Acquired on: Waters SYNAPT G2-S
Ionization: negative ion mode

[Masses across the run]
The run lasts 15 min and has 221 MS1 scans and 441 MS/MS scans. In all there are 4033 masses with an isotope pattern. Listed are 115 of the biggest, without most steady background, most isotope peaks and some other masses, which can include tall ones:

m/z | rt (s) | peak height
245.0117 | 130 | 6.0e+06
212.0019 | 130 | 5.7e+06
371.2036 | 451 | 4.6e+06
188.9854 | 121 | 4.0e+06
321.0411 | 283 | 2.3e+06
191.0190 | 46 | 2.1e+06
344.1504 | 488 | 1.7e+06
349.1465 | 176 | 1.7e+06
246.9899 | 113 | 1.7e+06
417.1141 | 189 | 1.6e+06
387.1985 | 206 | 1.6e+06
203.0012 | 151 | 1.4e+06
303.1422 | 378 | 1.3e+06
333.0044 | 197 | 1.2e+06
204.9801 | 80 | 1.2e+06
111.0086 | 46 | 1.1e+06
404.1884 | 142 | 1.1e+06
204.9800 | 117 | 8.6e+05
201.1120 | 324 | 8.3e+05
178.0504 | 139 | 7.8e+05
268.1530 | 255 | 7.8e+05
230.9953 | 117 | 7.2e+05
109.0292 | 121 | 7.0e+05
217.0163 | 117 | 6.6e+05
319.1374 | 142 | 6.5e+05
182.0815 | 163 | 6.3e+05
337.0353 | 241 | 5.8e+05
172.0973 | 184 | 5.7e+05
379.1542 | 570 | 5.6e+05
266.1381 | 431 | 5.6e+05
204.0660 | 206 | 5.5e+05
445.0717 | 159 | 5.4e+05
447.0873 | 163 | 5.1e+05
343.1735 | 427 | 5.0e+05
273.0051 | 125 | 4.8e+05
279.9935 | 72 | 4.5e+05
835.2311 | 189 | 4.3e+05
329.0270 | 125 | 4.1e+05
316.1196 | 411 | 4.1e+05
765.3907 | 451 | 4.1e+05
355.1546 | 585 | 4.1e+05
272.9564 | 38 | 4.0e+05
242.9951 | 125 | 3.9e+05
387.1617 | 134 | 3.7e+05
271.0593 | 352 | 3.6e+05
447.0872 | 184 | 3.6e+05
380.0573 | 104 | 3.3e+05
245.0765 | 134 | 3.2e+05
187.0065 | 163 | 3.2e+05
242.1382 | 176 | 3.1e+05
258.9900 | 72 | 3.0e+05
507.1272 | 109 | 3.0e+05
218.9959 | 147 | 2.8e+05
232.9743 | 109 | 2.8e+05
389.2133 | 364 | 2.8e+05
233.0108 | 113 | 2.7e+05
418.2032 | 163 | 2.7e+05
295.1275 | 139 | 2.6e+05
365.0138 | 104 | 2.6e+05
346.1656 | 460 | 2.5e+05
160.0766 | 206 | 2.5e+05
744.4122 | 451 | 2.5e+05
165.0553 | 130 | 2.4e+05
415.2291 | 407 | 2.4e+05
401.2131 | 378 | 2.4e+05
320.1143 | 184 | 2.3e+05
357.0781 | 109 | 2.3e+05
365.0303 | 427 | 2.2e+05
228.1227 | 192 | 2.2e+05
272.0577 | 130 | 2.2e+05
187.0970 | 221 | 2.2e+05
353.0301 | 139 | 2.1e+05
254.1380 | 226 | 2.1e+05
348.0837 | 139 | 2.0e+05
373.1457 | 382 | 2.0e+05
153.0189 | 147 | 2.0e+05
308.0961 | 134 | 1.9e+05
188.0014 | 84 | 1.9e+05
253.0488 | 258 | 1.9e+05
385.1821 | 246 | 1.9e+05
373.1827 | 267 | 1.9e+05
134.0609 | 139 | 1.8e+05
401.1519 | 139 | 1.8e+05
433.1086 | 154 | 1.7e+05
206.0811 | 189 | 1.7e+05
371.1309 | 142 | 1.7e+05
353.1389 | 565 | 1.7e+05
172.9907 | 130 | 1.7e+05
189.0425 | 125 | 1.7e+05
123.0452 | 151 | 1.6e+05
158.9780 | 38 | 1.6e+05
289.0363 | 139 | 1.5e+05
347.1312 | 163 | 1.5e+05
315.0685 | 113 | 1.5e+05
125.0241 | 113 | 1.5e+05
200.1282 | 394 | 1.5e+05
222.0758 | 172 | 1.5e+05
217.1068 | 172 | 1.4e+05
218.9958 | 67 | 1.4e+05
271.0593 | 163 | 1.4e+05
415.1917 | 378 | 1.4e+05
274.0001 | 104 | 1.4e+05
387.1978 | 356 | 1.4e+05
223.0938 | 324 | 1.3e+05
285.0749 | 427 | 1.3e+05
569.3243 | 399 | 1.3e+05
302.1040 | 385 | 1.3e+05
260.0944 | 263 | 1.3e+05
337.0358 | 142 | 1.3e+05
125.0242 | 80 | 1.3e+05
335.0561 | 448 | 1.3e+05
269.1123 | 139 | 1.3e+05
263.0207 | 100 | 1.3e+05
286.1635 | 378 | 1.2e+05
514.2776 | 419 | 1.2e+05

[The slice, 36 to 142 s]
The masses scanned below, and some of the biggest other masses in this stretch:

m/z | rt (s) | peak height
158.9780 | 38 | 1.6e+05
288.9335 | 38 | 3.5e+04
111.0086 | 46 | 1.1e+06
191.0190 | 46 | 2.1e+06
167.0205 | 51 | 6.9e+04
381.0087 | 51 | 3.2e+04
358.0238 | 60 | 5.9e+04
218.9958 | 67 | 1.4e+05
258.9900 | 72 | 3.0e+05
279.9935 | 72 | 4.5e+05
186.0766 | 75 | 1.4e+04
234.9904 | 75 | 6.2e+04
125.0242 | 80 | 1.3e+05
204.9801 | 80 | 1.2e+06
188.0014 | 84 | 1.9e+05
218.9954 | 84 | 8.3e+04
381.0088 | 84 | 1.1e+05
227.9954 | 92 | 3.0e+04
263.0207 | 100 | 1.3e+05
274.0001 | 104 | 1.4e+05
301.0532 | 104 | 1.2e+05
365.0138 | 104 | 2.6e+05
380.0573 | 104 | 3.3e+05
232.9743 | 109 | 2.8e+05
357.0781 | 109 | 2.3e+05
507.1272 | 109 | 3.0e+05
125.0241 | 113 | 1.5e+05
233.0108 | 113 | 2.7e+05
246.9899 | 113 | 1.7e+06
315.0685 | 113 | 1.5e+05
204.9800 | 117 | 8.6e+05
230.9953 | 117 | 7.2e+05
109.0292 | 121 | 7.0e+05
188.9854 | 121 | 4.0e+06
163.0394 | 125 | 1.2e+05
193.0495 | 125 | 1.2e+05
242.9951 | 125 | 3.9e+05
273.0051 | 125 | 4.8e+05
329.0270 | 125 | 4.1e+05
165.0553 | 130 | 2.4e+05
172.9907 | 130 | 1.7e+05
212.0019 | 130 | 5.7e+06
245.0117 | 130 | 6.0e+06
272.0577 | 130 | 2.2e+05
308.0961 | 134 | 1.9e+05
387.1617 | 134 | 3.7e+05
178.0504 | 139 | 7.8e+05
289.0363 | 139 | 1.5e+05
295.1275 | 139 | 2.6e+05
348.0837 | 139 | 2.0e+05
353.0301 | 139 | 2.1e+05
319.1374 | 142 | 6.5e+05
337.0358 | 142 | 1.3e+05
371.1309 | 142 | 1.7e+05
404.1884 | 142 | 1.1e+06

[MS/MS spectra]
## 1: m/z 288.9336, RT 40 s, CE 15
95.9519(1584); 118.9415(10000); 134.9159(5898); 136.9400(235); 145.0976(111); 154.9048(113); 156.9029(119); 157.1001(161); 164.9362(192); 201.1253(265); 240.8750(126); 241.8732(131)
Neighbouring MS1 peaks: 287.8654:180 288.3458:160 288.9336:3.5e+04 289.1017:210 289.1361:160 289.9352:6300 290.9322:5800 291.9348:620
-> Reads as inorganic or metal-containing ion.

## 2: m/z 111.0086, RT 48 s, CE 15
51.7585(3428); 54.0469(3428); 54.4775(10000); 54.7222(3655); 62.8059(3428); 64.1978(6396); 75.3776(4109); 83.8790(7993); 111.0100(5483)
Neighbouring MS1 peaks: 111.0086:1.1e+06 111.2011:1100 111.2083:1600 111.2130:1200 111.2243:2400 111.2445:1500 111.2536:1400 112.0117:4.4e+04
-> Tentative composition C5H3O3-. May be an in-source fragment. Much of the strong signal is not assigned to this ion.

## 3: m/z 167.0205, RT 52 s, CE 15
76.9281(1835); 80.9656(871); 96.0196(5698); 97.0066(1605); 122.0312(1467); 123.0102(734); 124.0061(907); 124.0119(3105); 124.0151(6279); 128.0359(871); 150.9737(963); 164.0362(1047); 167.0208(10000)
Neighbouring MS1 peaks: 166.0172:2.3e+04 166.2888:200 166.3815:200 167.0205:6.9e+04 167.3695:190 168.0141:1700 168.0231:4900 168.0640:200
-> [M-H]- of C5H4N4O3, probably Uric acid, O=c1[nH]c(=O)c2[nH]c(O)nc2[nH]1.

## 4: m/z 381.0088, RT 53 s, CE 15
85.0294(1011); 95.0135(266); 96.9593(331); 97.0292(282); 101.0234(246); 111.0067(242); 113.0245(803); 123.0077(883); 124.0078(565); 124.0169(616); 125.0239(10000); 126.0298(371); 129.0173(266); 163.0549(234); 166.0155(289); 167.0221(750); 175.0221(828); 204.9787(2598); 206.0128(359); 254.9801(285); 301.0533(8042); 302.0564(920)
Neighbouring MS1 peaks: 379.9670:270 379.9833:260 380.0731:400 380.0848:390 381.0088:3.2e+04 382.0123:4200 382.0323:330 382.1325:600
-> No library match. Tentative formulas, best first: C10H14N4O6PS2-, score 0.09. Mass differences fit SO3 to 301.0533, C6H8O6 to 204.9787.

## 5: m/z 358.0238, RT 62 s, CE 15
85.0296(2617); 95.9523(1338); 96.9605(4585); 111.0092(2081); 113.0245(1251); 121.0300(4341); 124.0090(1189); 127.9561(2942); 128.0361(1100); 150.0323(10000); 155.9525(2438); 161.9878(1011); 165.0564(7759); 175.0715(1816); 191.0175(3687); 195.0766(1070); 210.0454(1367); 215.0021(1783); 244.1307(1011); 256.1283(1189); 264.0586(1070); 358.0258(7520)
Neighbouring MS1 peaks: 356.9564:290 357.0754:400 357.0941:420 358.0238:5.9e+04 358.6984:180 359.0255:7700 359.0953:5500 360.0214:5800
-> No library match. No formula scored well.

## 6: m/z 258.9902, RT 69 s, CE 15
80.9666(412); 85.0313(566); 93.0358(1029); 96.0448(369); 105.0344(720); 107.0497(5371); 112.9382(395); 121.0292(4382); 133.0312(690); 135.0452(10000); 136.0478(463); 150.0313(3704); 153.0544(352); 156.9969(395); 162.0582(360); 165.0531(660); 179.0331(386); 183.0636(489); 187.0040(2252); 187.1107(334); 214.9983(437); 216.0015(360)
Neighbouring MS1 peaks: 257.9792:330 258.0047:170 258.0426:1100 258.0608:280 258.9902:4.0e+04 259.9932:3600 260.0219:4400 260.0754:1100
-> Ion C9H7O7S-, likely [M-H]- of C9H8O7S; structure open.
Possible structures for C9H8O7S [M-H]- (probability):
  10% 2-oxo-3-[4-(sulfooxy)phenyl]propanoic acid, O=C(O)C(=O)Cc1ccc(OS(=O)(=O)O)cc1
  90% not listed
Peak assignments:
  80.9666 = HO3S- loss of C9H6O4
  93.0358 = C6H5O- loss of C3H2O6S
  105.0344 = C7H5O- loss of C2H2O6S
  107.0497 = C7H7O- loss of C2O6S
  121.0292 = C7H5O2- loss of C2H2O5S
  135.0452 = C8H7O2- loss of CO5S

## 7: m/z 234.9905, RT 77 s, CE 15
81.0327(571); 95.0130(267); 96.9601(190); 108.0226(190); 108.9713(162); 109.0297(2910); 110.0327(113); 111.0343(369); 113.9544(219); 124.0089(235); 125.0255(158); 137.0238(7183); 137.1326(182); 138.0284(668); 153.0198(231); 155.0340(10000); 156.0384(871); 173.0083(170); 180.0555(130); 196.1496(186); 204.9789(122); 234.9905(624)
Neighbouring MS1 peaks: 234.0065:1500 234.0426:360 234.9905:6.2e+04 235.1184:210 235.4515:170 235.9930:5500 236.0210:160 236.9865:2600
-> Ion C7H7O7S-, likely [M-H]- of C7H8O7S; structure open. Class: Organic sulfuric acids and derivatives.
Possible structures for C7H8O7S [M-H]- (probability):
  9% O=S(=O)(O)Oc1c(O)cc(CO)cc1O (in silico)
  4% O=S(=O)(O)Oc1cc(CO)cc(O)c1O (in silico)
  87% not listed
Peak assignments:
  109.0297 = C6H5O2- loss of CH2O5S
  137.0238 = C7H5O3- loss of H2O4S
  155.0340 = C7H7O4- loss of SO3
  234.9905 = C7H7O7S- (precursor)

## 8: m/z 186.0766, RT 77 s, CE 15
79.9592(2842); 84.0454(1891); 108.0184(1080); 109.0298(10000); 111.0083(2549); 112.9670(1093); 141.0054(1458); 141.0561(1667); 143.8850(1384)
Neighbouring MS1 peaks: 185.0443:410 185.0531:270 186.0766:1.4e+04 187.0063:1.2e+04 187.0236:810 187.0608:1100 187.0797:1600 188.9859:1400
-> Tentative composition C8H12NO4-.
Possible structures for C8H13NO4 [M-H]- (probability):
  11% [(1S,4Z,8S)-8-hydroxycyclooct-4-en-1-yl] nitrate, O=[N+]([O-])OC1CCC=CCCC1O
  89% not listed
Peak assignments:
  84.0454 = C4H6NO- loss of C4H6O3
  109.0298 = C6H5O2- loss of C2H7NO2
  111.0083 = C5H3O3- loss of C3H9NO
  141.0561 = C7H9O3- loss of CH3NO

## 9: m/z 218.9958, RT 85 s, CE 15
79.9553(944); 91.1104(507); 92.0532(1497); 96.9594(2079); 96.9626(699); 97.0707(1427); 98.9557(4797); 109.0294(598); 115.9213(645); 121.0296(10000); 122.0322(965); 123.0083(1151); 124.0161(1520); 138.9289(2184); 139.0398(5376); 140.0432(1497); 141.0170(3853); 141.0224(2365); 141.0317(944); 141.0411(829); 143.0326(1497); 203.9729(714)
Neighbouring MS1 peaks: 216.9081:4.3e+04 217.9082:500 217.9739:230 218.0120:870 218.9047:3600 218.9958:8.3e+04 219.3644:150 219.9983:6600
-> Ion C7H7O6S-, likely [M-H]- of C7H8O6S; structure open. Class: Organic sulfuric acids and derivatives. A better scan would help confirm this.
Peak assignments:
  96.9594 = HO4S- loss of C7H6O2
  109.0294 = C6H5O2- loss of CH2O4S
  121.0296 = C7H5O2- loss of H2O4S
  139.0398 = C7H7O3- loss of SO3

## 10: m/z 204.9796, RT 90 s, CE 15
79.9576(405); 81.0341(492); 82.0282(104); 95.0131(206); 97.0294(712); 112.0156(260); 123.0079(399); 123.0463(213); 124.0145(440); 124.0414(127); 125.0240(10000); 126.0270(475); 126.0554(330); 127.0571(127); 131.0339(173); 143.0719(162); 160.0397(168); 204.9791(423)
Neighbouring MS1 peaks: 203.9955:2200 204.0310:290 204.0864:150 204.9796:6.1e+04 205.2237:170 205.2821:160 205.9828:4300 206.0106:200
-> Ion C6H5O6S-, likely [M-H]- of C6H6O6S; structure open. Class: Organic sulfuric acids and derivatives.
Possible structures for C6H6O6S [M-H]- (probability):
  6% Pyrogallol-2-O-sulfate, O=S(=O)(O)Oc1c(O)cccc1O
  6% 4-hydroxycatechol sulfate, O=S(=O)(O)Oc1cc(O)ccc1O
  4% Pyrogallol-1-O-sulphate, O=S(=O)(O)Oc1cccc(O)c1O
  4% (3,4-dihydroxyphenyl) hydrogen sulfate, O=S(=O)(O)Oc1ccc(O)c(O)c1 (in silico)
  80% not listed
Peak assignments:
  81.0341 = C5H5O- loss of CO5S
  97.0294 = C5H5O2- loss of CO4S
  125.0240 = C6H5O3- loss of SO3
  204.9791 = C6H5O6S- (precursor)

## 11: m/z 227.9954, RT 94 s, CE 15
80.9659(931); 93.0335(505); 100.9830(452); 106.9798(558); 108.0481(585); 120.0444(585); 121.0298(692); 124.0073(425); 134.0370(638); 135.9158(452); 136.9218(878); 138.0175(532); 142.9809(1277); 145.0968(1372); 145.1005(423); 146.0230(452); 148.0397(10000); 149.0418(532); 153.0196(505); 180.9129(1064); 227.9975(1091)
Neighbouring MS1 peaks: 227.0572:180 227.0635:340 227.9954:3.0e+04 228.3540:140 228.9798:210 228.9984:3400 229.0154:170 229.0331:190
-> Ion C8H6NO5S-, likely [M-H]- of C8H7NO5S; structure open. A better scan would help confirm this.
Possible structures for C8H7NO5S [M-H]- (probability):
  20% (2-oxo-1,3-dihydroindol-5-yl) hydrogen sulfate, O=C1Cc2cc(OS(=O)(=O)O)ccc2N1
  6% (5-hydroxy-1H-indol-6-yl) hydrogen sulfate, O=S(=O)(O)Oc1cc2[nH]ccc2cc1O
  4% O=C1Cc2ccc(OS(=O)(=O)O)cc2N1 (in silico)
  70% not listed
Peak assignments:
  80.9659 = HO3S- loss of C8H5NO2
  93.0335 = C6H5O- loss of C2HNO4S
  106.9798 = C2H3O3S- loss of C6H3NO2
  120.0444 = C7H6NO- loss of CO4S
  121.0298 = C7H5O2- loss of CHNO3S
  142.9809 = C5H3O3S- loss of C3H3NO2
  148.0397 = C8H6NO2- loss of SO3
  153.0196 = C7H5O4- loss of CHNOS
  227.9975 = C8H6NO5S- (precursor)

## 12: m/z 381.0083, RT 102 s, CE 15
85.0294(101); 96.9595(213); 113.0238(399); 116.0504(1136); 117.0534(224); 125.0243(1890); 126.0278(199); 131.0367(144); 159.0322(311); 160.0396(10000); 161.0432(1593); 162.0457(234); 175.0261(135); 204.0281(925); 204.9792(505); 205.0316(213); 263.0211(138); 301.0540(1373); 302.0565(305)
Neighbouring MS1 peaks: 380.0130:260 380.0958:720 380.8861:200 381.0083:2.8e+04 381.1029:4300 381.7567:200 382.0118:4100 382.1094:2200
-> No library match. No formula scored well. Mass differences fit SO3 to 301.0540.

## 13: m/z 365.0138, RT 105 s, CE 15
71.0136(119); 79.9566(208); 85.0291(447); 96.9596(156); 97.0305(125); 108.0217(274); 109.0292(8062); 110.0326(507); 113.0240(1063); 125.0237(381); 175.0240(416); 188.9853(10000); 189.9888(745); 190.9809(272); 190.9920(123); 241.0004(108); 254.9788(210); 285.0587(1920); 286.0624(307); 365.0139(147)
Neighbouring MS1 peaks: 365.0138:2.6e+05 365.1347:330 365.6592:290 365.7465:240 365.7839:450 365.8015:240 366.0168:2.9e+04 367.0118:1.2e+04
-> Reads as metal adduct ion.

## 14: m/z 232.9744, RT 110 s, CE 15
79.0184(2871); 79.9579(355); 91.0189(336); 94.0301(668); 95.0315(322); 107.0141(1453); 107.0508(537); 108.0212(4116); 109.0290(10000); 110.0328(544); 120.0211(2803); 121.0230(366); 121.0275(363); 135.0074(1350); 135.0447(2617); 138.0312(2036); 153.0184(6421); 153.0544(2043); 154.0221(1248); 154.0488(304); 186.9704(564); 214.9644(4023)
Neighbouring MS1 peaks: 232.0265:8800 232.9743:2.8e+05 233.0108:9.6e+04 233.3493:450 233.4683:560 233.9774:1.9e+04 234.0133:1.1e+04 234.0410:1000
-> The ion is C7H5O7S-. Class: Organic sulfuric acids and derivatives. A better scan would help confirm this.
Peak assignments:
  79.0184 = C5H3O- loss of C2H2O6S
  109.0290 = C6H5O2- loss of CO5S
  153.0184 = C7H5O4- loss of SO3

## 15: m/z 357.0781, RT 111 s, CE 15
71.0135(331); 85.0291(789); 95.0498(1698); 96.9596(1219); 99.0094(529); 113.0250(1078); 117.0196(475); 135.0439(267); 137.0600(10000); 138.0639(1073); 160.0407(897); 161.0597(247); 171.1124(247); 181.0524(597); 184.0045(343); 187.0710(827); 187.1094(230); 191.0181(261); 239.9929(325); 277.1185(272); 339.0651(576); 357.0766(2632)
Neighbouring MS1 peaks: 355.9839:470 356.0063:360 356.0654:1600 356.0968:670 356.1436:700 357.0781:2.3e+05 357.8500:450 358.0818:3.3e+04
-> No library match. Tentative formulas, best first: C14H17N2O7S-, score 0.24.

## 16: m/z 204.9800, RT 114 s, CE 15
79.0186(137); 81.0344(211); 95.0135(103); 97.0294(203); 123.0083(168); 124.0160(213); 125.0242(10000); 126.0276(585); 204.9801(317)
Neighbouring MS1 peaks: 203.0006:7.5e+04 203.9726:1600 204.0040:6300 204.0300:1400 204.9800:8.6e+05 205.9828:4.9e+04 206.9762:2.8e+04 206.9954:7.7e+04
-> Ion C6H5O6S-, likely [M-H]- of C6H6O6S; structure open. Class: Organic sulfuric acids and derivatives.
Possible structures for C6H6O6S [M-H]- (probability):
  6% Pyrogallol-2-O-sulfate, O=S(=O)(O)Oc1c(O)cccc1O
  6% 4-hydroxycatechol sulfate, O=S(=O)(O)Oc1cc(O)ccc1O
  4% Pyrogallol-1-O-sulphate, O=S(=O)(O)Oc1cccc(O)c1O
  4% (3,4-dihydroxyphenyl) hydrogen sulfate, O=S(=O)(O)Oc1ccc(O)c(O)c1 (in silico)
  80% not listed
Peak assignments:
  125.0242 = C6H5O3- loss of SO3
  204.9801 = C6H5O6S- (precursor)

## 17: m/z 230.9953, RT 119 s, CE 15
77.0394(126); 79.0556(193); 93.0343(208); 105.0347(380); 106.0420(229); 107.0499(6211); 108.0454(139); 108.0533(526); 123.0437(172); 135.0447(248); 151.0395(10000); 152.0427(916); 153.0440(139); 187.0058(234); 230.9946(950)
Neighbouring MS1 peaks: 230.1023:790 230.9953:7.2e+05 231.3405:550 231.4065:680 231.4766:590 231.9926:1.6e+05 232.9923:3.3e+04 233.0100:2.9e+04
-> Ion C8H7O6S-, likely [M-H]- of C8H8O6S; structure open.
Possible structures for C8H8O6S [M-H]- (probability):
  35% 2-[4-(sulfooxy)phenyl]acetic acid, O=C(O)Cc1ccc(OS(=O)(=O)O)cc1
  4% 3-Hydroxyphenylaceitic acid sulfate, O=C(O)Cc1cccc(OS(=O)(=O)O)c1
  61% not listed
Peak assignments:
  107.0499 = C7H7O- loss of CO5S
  151.0395 = C8H7O3- loss of SO3
  230.9946 = C8H7O6S- (precursor)

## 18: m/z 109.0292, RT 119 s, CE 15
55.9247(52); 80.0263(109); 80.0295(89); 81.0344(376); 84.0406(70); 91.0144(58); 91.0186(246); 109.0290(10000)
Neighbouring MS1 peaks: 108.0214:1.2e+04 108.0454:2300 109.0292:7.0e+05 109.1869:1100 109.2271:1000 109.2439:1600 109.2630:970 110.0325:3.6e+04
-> Ion C6H5O2-, likely [M-H]- of C6H6O2; structure open.
Possible structures for C6H6O2 [M-H]- (probability):
  49% Hydroquinone, Oc1ccc(O)cc1
  4% Catechol, Oc1ccccc1O
  4% hydroxycyclohexa-2,5-dienone, O=C1C=CCC=C1O
  43% not listed
Peak assignments:
  81.0344 = C5H5O- loss of CO
  109.0290 = C6H5O2- (precursor)

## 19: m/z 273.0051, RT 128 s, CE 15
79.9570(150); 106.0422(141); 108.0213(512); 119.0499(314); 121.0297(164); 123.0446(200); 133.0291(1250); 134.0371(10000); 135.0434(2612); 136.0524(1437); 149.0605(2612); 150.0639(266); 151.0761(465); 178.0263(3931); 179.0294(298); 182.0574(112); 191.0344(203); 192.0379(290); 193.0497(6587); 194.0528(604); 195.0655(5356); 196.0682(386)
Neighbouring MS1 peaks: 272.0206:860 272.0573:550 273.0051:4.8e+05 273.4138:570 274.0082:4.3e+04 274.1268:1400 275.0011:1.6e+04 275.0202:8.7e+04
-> Ion C10H9O7S-, likely [M-H]- of C10H10O7S; structure open. Class: Cinnamic acids and derivatives.
Possible structures for C10H10O7S [M-H]- (probability):
  34% ferulic acid 4-sulfate, COc1cc(C=CC(=O)O)ccc1OS(=O)(=O)O
  5% Isoferulic acid 3-sulfate, COc1ccc(C=CC(=O)O)cc1OS(=O)(=O)O
  5% COc1ccc(C=CC(=O)O)c(OS(=O)(=O)O)c1 (in silico)
  56% not listed
Peak assignments:
  133.0291 = C8H5O2- loss of C2H4O5S
  149.0605 = C9H9O2- loss of CO5S
  193.0497 = C10H9O4- loss of SO3

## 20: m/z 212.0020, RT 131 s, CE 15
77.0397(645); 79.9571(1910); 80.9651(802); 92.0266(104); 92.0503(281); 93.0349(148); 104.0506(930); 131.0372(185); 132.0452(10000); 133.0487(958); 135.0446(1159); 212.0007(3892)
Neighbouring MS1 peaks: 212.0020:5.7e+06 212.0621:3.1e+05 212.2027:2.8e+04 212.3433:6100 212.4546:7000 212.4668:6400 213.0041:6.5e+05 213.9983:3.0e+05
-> Formula C8H7NO4S, ion [M-H]-. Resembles Indoxyl sulfate (O=S(=O)(O)Oc1c[nH]c2ccccc12) but not peak for peak; possibly an isomer. Class: Organic acids and derivatives / Organic sulfuric acids and derivatives.
Peak assignments:
  77.0397 = C6H5- loss of C2HNO4S
  80.9651 = HO3S- loss of C8H5NO
  104.0506 = C7H6N- loss of CO4S
  132.0452 = C8H6NO- loss of SO3
  212.0007 = C8H6NO4S- (precursor)

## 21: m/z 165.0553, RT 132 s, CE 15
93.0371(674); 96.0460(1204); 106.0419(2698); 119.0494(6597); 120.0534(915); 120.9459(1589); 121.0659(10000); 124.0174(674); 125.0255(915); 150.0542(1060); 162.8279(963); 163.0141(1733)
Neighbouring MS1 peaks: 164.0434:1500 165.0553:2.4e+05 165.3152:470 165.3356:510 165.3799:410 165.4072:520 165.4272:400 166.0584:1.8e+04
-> The ion is C9H9O3-.
Peak assignments:
  119.0494 = C8H7O- loss of CH2O2
  121.0659 = C8H9O- loss of CO2
  125.0255 = C6H5O3- loss of C3H4

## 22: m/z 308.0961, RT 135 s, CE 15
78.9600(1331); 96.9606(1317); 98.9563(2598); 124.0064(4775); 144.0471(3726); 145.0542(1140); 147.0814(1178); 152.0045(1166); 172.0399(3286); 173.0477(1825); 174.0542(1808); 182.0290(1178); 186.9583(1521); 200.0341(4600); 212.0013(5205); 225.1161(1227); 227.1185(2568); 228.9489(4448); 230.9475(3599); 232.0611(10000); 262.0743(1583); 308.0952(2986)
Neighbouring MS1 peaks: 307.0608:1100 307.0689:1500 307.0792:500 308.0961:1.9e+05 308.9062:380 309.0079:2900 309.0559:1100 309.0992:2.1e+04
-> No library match. Tentative formulas, best first: C15H18NO4S-, score 0.56. The first would be C15H19NO4S as [M-H]-. Assuming C15H18NO4S-: peaks explained: 232.0611 C12H10NO4-, 212.0013 C8H6NO4S-, 200.0341 C11H6NO3-, 182.0290 C8H8NO2S-, 172.0399 C10H6NO2-, 147.0814 C10H11O-, 144.0471 C9H6NO-, 124.0064 C2H6NO3S-, 96.9606 HO4S-.

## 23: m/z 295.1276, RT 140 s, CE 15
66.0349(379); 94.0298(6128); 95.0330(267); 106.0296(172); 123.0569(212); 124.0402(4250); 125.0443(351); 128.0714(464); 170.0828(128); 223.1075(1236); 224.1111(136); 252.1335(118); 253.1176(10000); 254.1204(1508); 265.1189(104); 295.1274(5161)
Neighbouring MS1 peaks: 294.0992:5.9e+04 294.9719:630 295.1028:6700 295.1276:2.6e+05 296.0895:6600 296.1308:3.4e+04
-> Ion C14H19N2O5-, likely [M-H]- of C14H20N2O5; structure open. Class: Carboxylic acids and derivatives.
Possible structures for C14H20N2O5 [M-H]- (probability):
  19% CC(=O)NC(CCCCn1c(C=O)ccc1CO)C(=O)O (in silico)
  81% not listed
Peak assignments:
  94.0298 = C5H4NO-
  124.0402 = C6H6NO2- loss of C8H13NO3
  128.0714 = C6H10NO2- loss of C8H9NO3
  223.1075 = C11H15N2O3- loss of C3H4O2
  253.1176 = C12H17N2O4- loss of C2H2O
  295.1274 = C14H19N2O5- (precursor)

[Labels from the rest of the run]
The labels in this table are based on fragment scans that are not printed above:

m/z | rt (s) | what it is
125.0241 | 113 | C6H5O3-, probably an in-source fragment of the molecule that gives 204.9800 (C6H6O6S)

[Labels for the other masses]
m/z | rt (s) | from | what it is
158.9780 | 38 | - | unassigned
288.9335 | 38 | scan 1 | probably an inorganic or metal-containing ion
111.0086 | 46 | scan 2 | tentatively C5H3O3- (the spectrum may be mixed)
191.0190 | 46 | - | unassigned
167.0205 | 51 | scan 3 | likely Uric acid, C5H4N4O3 [M-H]-
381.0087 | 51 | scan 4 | unassigned
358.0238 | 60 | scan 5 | unassigned
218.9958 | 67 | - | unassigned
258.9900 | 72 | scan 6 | probably C9H8O7S [M-H]-
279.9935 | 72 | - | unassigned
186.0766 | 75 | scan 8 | tentatively C8H12NO4-
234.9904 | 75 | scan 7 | probably C7H8O7S [M-H]-
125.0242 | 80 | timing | probably an in-source fragment of the molecule that gives 204.9801 (C6H6O6S)
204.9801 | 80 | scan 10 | probably C6H6O6S [M-H]-
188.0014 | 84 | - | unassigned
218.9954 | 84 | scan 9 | probably C7H8O6S [M-H]-
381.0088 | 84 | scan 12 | unassigned
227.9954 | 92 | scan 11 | probably C8H7NO5S [M-H]-
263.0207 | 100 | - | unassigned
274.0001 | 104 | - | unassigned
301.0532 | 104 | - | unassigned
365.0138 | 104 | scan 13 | probably a metal adduct ion
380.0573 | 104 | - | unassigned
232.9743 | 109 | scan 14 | probably C7H5O7S-
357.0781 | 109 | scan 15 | unassigned
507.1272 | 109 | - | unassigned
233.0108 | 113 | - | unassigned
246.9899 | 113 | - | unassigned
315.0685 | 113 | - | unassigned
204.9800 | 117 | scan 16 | probably C6H6O6S [M-H]-
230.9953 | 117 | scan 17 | probably C8H8O6S [M-H]-
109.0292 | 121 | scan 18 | probably C6H6O2 [M-H]-
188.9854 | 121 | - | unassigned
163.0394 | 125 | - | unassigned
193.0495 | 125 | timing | probably an in-source fragment of the molecule that gives 273.0051 (C10H10O7S)
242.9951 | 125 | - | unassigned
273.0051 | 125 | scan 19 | probably C10H10O7S [M-H]-
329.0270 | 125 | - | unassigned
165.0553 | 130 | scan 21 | C9H9O3-
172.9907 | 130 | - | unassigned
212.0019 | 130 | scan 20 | tentatively Indoxyl sulfate or an isomer, C8H7NO4S [M-H]-
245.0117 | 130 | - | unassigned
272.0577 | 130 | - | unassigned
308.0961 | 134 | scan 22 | unassigned
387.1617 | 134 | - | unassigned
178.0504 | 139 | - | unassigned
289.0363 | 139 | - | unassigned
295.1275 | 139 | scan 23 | probably C14H20N2O5 [M-H]-
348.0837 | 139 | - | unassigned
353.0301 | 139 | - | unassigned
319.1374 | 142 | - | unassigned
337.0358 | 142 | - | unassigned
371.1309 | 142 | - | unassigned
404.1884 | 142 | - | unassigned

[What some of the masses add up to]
- At 80 s, 2 masses probably come from one molecule, C6H6O6S: 204.9801 [M-H]- and 125.0242 fragment.
- At 117 s, 2 masses probably come from one molecule, C6H6O6S: 204.9800 [M-H]- and 125.0241 fragment.
- At 125 s, 2 masses probably come from one molecule, C10H10O7S: 273.0051 [M-H]- and 193.0495 fragment.